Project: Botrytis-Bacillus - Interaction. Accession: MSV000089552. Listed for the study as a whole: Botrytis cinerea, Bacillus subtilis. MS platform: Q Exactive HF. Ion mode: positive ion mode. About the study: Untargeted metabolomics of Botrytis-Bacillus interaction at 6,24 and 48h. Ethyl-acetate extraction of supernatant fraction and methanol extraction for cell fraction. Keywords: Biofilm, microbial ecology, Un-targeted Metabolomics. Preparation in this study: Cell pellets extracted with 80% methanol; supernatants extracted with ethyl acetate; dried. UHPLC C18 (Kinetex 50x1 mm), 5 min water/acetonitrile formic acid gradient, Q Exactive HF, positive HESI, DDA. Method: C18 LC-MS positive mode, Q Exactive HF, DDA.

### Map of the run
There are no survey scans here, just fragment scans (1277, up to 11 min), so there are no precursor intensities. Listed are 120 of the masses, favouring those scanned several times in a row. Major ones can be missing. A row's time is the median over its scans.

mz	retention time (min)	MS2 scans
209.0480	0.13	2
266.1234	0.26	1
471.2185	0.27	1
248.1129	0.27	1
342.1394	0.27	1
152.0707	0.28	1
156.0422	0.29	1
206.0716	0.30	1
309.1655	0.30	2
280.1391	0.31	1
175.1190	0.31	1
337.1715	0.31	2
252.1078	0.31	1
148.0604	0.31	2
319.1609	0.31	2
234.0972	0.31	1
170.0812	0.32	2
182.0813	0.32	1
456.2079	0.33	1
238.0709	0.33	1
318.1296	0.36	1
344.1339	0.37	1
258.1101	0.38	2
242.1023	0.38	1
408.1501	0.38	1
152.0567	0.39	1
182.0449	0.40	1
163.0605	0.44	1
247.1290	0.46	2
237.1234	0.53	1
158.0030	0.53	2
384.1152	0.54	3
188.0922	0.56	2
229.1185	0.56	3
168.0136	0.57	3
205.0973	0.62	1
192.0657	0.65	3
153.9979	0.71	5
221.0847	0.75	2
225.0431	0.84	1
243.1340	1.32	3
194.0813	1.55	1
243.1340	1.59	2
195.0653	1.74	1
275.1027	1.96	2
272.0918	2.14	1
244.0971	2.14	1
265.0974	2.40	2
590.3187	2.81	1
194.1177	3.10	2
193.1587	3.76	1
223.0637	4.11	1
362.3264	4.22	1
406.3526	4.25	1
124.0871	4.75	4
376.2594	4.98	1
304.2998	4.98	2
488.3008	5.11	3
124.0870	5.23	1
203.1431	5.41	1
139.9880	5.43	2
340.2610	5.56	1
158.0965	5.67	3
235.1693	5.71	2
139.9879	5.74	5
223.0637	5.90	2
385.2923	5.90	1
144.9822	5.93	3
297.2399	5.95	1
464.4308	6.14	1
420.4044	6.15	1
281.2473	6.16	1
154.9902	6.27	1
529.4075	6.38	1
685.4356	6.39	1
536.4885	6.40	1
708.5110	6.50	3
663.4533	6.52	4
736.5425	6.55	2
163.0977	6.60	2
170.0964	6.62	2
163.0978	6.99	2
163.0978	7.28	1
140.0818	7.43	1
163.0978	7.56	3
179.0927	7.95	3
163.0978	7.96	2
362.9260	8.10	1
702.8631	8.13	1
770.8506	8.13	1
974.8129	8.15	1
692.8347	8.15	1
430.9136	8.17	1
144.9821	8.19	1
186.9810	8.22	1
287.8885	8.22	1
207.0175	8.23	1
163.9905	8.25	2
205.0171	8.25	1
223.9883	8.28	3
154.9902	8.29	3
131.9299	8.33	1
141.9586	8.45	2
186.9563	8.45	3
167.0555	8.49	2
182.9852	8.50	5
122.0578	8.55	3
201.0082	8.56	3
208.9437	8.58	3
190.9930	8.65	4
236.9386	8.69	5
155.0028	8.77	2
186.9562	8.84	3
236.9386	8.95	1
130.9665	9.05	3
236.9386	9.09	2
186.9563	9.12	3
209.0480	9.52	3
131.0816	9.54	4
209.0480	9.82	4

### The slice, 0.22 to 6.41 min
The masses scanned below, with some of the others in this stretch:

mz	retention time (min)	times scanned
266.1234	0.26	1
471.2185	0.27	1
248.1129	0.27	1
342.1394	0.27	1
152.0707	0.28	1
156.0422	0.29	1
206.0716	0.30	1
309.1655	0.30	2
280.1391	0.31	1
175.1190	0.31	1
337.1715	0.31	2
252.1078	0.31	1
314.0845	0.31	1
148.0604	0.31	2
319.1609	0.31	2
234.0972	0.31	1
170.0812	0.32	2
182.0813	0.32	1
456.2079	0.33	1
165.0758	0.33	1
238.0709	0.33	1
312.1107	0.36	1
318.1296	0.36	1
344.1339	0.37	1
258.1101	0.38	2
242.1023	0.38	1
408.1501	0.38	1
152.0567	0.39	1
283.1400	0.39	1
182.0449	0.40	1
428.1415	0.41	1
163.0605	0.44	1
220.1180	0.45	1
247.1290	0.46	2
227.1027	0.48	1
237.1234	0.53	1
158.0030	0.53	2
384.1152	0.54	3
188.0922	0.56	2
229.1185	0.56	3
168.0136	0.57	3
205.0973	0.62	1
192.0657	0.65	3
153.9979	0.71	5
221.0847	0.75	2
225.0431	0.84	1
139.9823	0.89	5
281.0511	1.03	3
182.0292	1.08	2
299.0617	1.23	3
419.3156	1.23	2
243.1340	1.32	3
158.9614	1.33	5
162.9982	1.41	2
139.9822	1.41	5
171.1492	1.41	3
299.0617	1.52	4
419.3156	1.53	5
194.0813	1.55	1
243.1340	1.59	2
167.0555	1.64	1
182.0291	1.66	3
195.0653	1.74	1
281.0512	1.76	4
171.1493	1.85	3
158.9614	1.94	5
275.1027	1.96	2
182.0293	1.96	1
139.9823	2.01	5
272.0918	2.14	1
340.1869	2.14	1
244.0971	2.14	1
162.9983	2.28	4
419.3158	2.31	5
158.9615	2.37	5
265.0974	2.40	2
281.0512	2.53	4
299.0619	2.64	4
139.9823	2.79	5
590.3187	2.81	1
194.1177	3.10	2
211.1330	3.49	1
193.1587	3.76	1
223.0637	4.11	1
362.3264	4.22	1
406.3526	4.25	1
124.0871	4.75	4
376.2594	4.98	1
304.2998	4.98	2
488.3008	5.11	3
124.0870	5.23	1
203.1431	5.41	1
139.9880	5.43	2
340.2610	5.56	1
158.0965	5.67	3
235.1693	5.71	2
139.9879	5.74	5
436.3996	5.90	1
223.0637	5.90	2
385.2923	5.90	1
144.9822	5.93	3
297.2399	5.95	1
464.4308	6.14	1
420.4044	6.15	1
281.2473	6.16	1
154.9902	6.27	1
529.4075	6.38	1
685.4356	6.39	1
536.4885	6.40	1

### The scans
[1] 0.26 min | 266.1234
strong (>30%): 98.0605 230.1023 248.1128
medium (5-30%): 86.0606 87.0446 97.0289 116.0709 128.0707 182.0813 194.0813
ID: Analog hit: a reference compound | O=CC(NCC(O)CO)C(O)C(O)C(O)CO | [M+H]+ | delta +12.0000 | +C. Ion C10H20NO7+, neutral C10H19NO7. The link is tentative.
Peak assignments: 86.0606 C4H8NO+; 97.0289 C5H5O2+; 98.0605 C5H8NO+; 116.0709 C5H10NO2+; 128.0707 C6H10NO2+; 182.0813 C9H12NO3+; 194.0813 C10H12NO3+; 230.1023 C10H16NO5+ (loss of 2 H2O); 248.1128 C10H18NO6+ (loss of H2O)

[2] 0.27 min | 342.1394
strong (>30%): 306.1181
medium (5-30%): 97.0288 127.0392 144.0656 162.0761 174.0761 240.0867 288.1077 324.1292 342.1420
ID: C12H24NO10+; most likely C12H23NO10 as [M+H]+. No structure assigned.
Peak assignments: 97.0288 C5H5O2+; 127.0392 C6H7O3+; 144.0656 C6H10NO3+; 162.0761 C6H12NO4+; 174.0761 C7H12NO4+; 240.0867 C11H14NO5+; 288.1077 C12H18NO7+ (loss of 3 H2O); 306.1181 C12H20NO8+ (loss of 2 H2O); 324.1292 C12H22NO9+ (loss of H2O); 342.1420 C12H24NO10+ precursor

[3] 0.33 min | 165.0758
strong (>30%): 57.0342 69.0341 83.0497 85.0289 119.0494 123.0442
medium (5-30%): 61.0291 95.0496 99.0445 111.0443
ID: The ion is C6H13O5+. Class: Organooxygen compounds.
Peak assignments: 57.0342 C3H5O+; 61.0291 C2H5O2+; 69.0341 C4H5O+; 83.0497 C5H7O+; 85.0289 C4H5O2+; 99.0445 C5H7O2+; 111.0443 C6H7O2+ (loss of 3 H2O)

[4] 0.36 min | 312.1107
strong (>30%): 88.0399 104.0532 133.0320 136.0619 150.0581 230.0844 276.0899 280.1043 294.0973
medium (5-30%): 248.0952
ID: Tentative composition C11H22NO7S+. This spectrum alone may not be enough to confirm it.
Peak assignments: 88.0399 C3H6NO2+; 104.0532 C4H10NS+; 133.0320 C5H9O2S+; 150.0581 C5H12NO2S+; 230.0844 C10H16NO3S+; 248.0952 C10H18NO4S+ (loss of CH2O2 + H2O); 276.0899 C11H18NO5S+ (loss of 2 H2O)

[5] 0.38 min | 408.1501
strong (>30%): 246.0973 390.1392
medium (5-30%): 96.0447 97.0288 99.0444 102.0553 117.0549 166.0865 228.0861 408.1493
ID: Tentative composition C16H26NO11+.
Peak assignments: 96.0447 C5H6NO+; 97.0288 C5H5O2+; 99.0444 C5H7O2+; 102.0553 C4H8NO2+; 117.0549 C5H9O3+; 166.0865 C9H12NO2+; 228.0861 C10H14NO5+; 246.0973 C10H16NO6+; 390.1392 C16H24NO10+ (loss of H2O); 408.1493 C16H26NO11+ precursor

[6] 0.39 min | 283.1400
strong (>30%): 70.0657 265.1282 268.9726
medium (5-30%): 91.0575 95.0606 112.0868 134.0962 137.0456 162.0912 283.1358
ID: Low-mass fragments fit 162.0912 C10H12NO+, 137.0456 C5H5N4O+, 134.0962 C9H12N+, 112.0868 C5H10N3+, 95.0606 C5H7N2+, 70.0657 C4H8N+.

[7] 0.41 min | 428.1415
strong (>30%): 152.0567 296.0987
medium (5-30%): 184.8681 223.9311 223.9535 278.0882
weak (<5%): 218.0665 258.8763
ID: C16H22N5O9+; most likely C16H21N5O9 as [M+H]+. No structure assigned. Class: Purine nucleosides.
Peak assignments: 152.0567 C5H6N5O+; 218.0665 C8H12NO6+

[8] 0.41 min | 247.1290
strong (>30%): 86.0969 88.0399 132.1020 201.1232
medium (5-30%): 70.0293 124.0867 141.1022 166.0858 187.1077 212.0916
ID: C10H19N2O5+; most likely C10H18N2O5 as [M+H]+. No structure assigned.
Ranked candidates for C10H18N2O5 [M+H]+: beta-Aspartylleucine, CC(C)CC(NC(=O)CC(N)C(=O)O)C(=O)O 43%; Asp-Ile, CCC(C)C(NC(=O)C(N)CC(=O)O)C(=O)O 3%; not listed 54%
Peak assignments: 70.0293 C3H4NO+; 86.0969 C5H12N+; 88.0399 C3H6NO2+; 132.1020 C6H14NO2+; 141.1022 C7H13N2O+; 166.0858 C9H12NO2+; 187.1077 C8H15N2O3+ (loss of C2H4O2); 201.1232 C9H17N2O3+ (loss of CH2O2); 212.0916 C10H14NO4+ (loss of H2O + NH3)

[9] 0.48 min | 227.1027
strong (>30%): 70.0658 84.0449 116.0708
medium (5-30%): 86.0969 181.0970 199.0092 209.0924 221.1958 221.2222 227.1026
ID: PyroGlu-Pro, C10H14N2O4, [M+H]+, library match (level 2). SMILES O=C1CCC(C(=O)N2CCCC2C(=O)O)N1. Class: Carboxylic acids and derivatives.
Peak assignments: 70.0658 C4H8N+ pyrrolinium (proline/pyrrolidine immonium); 84.0449 C4H6NO+; 86.0969 C5H12N+; 116.0708 C5H10NO2+; 181.0970 C9H13N2O2+ (loss of CH2O2); 209.0924 C10H13N2O3+ (loss of H2O); 227.1026 C10H15N2O4+ precursor

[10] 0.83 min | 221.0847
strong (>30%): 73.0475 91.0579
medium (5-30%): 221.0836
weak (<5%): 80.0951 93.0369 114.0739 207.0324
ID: Reads as metal adduct ion.

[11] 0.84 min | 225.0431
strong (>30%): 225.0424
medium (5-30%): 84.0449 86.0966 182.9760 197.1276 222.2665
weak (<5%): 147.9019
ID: Low-mass fragments fit 84.0449 C4H6NO+.

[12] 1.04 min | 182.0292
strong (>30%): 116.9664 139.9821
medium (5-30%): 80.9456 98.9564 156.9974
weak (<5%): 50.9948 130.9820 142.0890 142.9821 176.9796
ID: Reads as inorganic or metal-containing ion.

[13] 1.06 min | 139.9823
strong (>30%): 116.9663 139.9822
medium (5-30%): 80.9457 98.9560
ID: Reads as inorganic or metal-containing ion.

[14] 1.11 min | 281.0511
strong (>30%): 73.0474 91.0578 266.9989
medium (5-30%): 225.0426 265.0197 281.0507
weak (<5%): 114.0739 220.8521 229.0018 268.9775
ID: Reads as siloxane background ion.

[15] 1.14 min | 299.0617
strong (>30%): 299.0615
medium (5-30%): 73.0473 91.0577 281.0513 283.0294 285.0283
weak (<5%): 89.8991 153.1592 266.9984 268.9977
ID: Reads as metal adduct ion.

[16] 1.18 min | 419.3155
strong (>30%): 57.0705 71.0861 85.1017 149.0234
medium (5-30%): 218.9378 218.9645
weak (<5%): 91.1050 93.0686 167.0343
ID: C26H43O4+; most likely C26H42O4 as [M+H]+. No structure assigned. Class: Benzene and substituted derivatives.
Peak assignments: 57.0705 C4H9+; 71.0861 C5H11+; 85.1017 C6H13+; 149.0234 C8H5O3+; 167.0343 C8H7O4+

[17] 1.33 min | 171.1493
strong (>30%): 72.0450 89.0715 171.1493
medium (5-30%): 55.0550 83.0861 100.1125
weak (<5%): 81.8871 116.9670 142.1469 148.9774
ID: C9H19N2O+; most likely C9H18N2O as [M+H]+. No structure assigned.
Ranked candidates for C9H18N2O [M+H]+: 3-Cyclohexyl-1,1-dimethylurea, CN(C)C(=O)NC1CCCCC1 28%; not listed 72%
Peak assignments: 55.0550 C4H7+; 72.0450 C3H6NO+ (loss of C6H13N); 83.0861 C6H11+ (loss of C3H8N2O); 89.0715 C3H9N2O+ (loss of C6H10); 100.1125 C6H14N+ (loss of C3H5NO); 171.1493 C9H19N2O+ precursor

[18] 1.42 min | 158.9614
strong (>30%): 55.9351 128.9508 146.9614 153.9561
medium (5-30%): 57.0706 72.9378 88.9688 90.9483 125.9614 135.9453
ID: Reads as salt cluster ion.

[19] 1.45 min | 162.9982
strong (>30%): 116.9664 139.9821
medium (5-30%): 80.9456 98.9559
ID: Reads as inorganic or metal-containing ion.

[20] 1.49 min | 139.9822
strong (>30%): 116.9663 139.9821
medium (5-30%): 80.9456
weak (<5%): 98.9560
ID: Reads as inorganic or metal-containing ion.

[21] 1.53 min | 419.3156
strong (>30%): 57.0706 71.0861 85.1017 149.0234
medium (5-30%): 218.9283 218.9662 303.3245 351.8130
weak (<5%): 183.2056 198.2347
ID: C26H43O4+; most likely C26H42O4 as [M+H]+. No structure assigned. Class: Benzene and substituted derivatives.
Peak assignments: 57.0706 C4H9+; 71.0861 C5H11+; 85.1017 C6H13+; 149.0234 C8H5O3+

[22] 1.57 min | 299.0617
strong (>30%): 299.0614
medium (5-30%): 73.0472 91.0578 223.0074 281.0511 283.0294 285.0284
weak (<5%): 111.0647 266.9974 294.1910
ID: Reads as metal adduct ion.

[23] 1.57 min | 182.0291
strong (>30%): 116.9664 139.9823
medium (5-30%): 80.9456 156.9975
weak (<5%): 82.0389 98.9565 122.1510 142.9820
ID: Reads as inorganic or metal-containing ion.

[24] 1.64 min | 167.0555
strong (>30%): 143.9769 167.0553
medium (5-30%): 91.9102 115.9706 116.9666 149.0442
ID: Reads as inorganic or metal-containing ion. This scan alone may not settle the call.

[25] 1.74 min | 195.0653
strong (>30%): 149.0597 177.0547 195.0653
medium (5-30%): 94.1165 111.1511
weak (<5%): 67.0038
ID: C10H11O4+; most likely C10H10O4 as [M+H]+. No structure assigned.
Ranked candidates for C10H10O4 [M+H]+: 3-hydroxy-6-methoxy-3-methyl-2-benzofuran-1-one, COc1ccc2c(c1)C(=O)OC2(C)O 7%; 6-Hydroxymellein, CC1Cc2cc(O)cc(O)c2C(=O)O1 5%; not listed 88%
Peak assignments: 149.0597 C9H9O2+ (loss of CH2O2); 177.0547 C10H9O3+ (loss of H2O); 195.0653 C10H11O4+ precursor

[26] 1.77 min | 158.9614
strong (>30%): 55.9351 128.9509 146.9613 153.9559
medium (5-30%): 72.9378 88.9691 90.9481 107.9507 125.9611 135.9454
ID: Reads as salt cluster ion.

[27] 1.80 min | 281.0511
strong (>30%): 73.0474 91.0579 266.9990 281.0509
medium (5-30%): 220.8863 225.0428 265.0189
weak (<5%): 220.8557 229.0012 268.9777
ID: Reads as siloxane background ion.

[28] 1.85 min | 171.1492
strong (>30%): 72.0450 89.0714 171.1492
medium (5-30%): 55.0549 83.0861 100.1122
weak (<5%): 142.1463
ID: C9H19N2O+; most likely C9H18N2O as [M+H]+. No structure assigned.
Ranked candidates for C9H18N2O [M+H]+: 3-Cyclohexyl-1,1-dimethylurea, CN(C)C(=O)NC1CCCCC1 28%; not listed 72%
Peak assignments: 55.0549 C4H7+; 72.0450 C3H6NO+ (loss of C6H13N); 83.0861 C6H11+ (loss of C3H8N2O); 89.0714 C3H9N2O+ (loss of C6H10); 100.1122 C6H14N+ (loss of C3H5NO); 171.1492 C9H19N2O+ precursor

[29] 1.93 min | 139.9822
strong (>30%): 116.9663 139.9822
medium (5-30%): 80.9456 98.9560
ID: Reads as inorganic or metal-containing ion.

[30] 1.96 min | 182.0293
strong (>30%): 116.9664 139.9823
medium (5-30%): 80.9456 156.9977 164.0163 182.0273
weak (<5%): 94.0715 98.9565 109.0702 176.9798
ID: Reads as inorganic or metal-containing ion.

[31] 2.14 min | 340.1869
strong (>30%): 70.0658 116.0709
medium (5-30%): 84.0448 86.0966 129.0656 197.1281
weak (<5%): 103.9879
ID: Tentatively CCC(C)C(NC(=O)C1CCC(=O)N1)C(=O)N1CCCC1C(=O)O or a related isomer (C16H25N3O5, [M+H]+).
Peak assignments: 70.0658 C4H8N+; 84.0448 C4H6NO+; 86.0966 C5H12N+; 116.0709 C5H10NO2+; 129.0656 C5H9N2O2+; 197.1281 C10H17N2O2+

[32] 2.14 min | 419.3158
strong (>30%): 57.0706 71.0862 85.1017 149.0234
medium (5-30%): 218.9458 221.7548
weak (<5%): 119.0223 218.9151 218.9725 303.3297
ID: C26H43O4+; most likely C26H42O4 as [M+H]+. No structure assigned. Class: Benzene and substituted derivatives.
Peak assignments: 57.0706 C4H9+; 71.0862 C5H11+; 85.1017 C6H13+; 149.0234 C8H5O3+

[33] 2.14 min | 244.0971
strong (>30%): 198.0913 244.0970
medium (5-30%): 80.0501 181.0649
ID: C14H14NO3+; most likely C14H13NO3 as [M+H]+. No structure assigned.
Peak assignments: 80.0501 C5H6N+; 181.0649 C13H9O+ (loss of CH5NO2); 198.0913 C13H12NO+ (loss of CH2O2); 244.0970 C14H14NO3+ precursor

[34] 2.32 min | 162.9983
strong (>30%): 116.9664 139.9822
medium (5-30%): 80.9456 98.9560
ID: Reads as inorganic or metal-containing ion.

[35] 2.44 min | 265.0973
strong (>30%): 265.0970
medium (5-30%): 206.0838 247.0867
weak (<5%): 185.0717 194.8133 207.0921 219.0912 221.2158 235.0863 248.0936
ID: [M+H]+ of C16H12N2O2, probably Perlolyrine, OCc1ccc(-c2nccc3c2[nH]c2ccccc23)o1.
Ranked candidates for C16H12N2O2 [M+H]+: Perlolyrine, OCc1ccc(-c2nccc3c2[nH]c2ccccc23)o1 73%; not listed 27%
Peak assignments: 185.0717 C11H9N2O+ (loss of C5H4O); 206.0838 C14H10N2+•; 207.0921 C14H11N2+ (loss of C2H2O2); 219.0912 C15H11N2+ (loss of CH2O2); 235.0863 C15H11N2O+ (loss of CH2O); 247.0867 C16H11N2O+ (loss of H2O); 265.0970 C16H13N2O2+ precursor

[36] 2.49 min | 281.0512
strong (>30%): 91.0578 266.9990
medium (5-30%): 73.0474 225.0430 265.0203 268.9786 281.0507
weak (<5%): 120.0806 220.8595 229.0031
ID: Reads as siloxane background ion.

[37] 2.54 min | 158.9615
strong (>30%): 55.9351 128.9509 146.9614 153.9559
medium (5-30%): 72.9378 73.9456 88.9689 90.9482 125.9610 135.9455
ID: Reads as salt cluster ion.

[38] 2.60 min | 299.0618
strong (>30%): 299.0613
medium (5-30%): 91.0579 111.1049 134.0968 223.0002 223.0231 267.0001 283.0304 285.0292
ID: Tentative composition C12H16N2O3PS+. This scan alone may not settle the call.

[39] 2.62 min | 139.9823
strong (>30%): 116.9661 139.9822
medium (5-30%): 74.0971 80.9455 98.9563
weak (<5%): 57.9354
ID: Reads as inorganic or metal-containing ion.

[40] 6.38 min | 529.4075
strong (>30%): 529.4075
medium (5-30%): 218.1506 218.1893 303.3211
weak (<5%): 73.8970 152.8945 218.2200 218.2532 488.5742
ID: The ion is C28H58NaO7+. This ion alone may not settle the call.

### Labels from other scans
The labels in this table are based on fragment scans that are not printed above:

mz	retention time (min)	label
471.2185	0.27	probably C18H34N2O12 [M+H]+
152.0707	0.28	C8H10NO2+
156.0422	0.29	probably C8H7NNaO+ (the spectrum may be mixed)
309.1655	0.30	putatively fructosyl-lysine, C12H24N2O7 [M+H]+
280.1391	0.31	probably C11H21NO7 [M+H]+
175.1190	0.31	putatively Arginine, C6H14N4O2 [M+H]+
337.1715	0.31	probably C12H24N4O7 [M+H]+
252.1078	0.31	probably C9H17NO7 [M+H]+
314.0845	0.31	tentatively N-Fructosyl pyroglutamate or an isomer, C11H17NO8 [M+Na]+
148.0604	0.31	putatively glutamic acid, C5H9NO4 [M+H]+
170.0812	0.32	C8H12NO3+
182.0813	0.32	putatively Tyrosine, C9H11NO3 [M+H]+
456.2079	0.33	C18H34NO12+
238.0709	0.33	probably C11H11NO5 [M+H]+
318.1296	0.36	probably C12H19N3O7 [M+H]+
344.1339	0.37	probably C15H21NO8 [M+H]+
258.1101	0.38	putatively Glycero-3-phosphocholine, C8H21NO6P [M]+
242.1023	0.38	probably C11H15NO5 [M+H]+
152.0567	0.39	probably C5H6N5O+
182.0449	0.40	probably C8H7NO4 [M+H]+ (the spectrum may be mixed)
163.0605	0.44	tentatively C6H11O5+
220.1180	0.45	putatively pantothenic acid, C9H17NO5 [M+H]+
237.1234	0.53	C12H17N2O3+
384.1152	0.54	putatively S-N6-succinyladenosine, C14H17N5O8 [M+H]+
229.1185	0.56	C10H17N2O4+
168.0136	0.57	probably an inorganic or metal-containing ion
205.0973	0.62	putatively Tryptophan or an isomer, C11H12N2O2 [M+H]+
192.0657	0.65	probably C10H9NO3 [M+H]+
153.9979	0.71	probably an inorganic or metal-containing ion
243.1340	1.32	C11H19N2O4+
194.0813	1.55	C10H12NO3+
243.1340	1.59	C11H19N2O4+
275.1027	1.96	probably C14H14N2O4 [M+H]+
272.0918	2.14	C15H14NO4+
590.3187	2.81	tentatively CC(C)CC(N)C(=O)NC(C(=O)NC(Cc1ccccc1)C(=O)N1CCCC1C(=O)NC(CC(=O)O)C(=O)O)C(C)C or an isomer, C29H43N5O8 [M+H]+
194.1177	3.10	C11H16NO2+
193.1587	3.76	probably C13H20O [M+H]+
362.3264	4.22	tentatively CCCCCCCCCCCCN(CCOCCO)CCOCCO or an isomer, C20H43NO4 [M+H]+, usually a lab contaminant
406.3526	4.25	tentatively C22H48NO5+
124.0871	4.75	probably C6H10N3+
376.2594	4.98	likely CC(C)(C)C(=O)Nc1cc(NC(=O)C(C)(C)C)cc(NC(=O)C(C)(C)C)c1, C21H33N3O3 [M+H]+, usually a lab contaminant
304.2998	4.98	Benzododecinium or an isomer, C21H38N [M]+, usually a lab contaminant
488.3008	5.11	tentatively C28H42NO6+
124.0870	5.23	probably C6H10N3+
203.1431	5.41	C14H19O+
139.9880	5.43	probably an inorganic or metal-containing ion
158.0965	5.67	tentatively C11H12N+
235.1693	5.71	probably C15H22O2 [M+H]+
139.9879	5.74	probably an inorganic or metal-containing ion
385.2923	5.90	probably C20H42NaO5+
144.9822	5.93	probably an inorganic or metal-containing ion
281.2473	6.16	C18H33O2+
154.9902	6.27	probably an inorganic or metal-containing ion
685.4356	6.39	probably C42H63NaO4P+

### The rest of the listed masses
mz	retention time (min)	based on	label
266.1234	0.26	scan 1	probably C10H19NO7 [M+H]+
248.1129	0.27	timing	probably [M+H-H2O]+ of the molecule that gives 266.1234 (C10H19NO7)
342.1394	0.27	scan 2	probably C12H23NO10 [M+H]+
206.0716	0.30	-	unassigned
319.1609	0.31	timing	probably [M+H-H2O]+ of the molecule that gives 337.1715 (C12H24N4O7)
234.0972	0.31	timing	probably [M+H-H2O]+ of the molecule that gives 252.1078 (C9H17NO7)
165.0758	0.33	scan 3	C6H13O5+
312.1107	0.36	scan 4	tentatively C11H22NO7S+
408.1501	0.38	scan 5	tentatively C16H26NO11+
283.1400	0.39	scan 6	unassigned
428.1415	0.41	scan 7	probably C16H21N5O9 [M+H]+
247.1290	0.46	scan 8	probably C10H18N2O5 [M+H]+
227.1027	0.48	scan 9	putatively PyroGlu-Pro, C10H14N2O4 [M+H]+
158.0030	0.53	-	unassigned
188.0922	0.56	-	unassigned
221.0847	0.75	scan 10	probably a metal adduct ion
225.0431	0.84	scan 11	unassigned
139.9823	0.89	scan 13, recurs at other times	probably an inorganic or metal-containing ion (perhaps background, or a peak's tail)
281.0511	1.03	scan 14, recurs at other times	probably a siloxane background ion (perhaps background, or a peak's tail)
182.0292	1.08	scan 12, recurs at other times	probably an inorganic or metal-containing ion (perhaps background, or a peak's tail)
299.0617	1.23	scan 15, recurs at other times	probably a metal adduct ion (perhaps background, or a peak's tail)
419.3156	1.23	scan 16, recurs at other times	probably C26H42O4 [M+H]+ (perhaps background, or a peak's tail)
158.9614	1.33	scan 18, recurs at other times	probably a salt cluster ion (perhaps background, or a peak's tail)
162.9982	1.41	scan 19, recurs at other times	probably an inorganic or metal-containing ion (perhaps background, or a peak's tail)
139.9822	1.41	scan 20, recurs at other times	probably an inorganic or metal-containing ion (perhaps background, or a peak's tail)
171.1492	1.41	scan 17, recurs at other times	probably C9H18N2O [M+H]+ (perhaps background, or a peak's tail)
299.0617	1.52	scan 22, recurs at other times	probably a metal adduct ion (perhaps background, or a peak's tail)
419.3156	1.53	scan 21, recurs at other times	probably C26H42O4 [M+H]+ (perhaps background, or a peak's tail)
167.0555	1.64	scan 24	probably an inorganic or metal-containing ion
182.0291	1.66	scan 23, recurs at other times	probably an inorganic or metal-containing ion (perhaps background, or a peak's tail)
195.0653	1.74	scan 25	probably C10H10O4 [M+H]+
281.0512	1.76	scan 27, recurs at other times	probably a siloxane background ion (perhaps background, or a peak's tail)
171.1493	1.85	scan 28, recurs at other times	probably C9H18N2O [M+H]+ (perhaps background, or a peak's tail)
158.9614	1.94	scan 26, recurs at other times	probably a salt cluster ion (perhaps background, or a peak's tail)
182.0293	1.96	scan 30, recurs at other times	probably an inorganic or metal-containing ion (perhaps background, or a peak's tail)
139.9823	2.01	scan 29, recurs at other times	probably an inorganic or metal-containing ion (perhaps background, or a peak's tail)
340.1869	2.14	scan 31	tentatively CCC(C)C(NC(=O)C1CCC(=O)N1)C(=O)N1CCCC1C(=O)O or an isomer, C16H25N3O5 [M+H]+
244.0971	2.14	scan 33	probably C14H13NO3 [M+H]+
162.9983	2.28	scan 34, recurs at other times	probably an inorganic or metal-containing ion (perhaps background, or a peak's tail)
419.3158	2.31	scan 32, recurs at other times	probably C26H42O4 [M+H]+ (perhaps background, or a peak's tail)
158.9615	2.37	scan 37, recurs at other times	probably a salt cluster ion (perhaps background, or a peak's tail)
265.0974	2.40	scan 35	likely Perlolyrine, C16H12N2O2 [M+H]+
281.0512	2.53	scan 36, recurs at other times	probably a siloxane background ion (perhaps background, or a peak's tail)
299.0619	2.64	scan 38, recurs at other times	tentatively C12H16N2O3PS+ (perhaps background, or a peak's tail)
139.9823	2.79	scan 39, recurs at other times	probably an inorganic or metal-containing ion (perhaps background, or a peak's tail)
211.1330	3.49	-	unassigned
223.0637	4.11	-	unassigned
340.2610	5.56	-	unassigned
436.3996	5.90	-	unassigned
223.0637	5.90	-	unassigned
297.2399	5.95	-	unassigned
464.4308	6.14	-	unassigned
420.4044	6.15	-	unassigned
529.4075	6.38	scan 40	probably C28H58NaO7+
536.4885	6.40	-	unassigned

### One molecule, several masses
- At 0.26 min, 2 masses probably come from one molecule, C10H19NO7: 266.1234 [M+H]+ and 248.1129 [M+H-H2O]+.
- At 0.31 min, 2 masses probably come from one molecule, C12H24N4O7: 337.1715 [M+H]+ and 319.1609 [M+H-H2O]+.
- At 0.31 min, 2 masses probably come from one molecule, C9H17NO7: 252.1078 [M+H]+ and 234.0972 [M+H-H2O]+.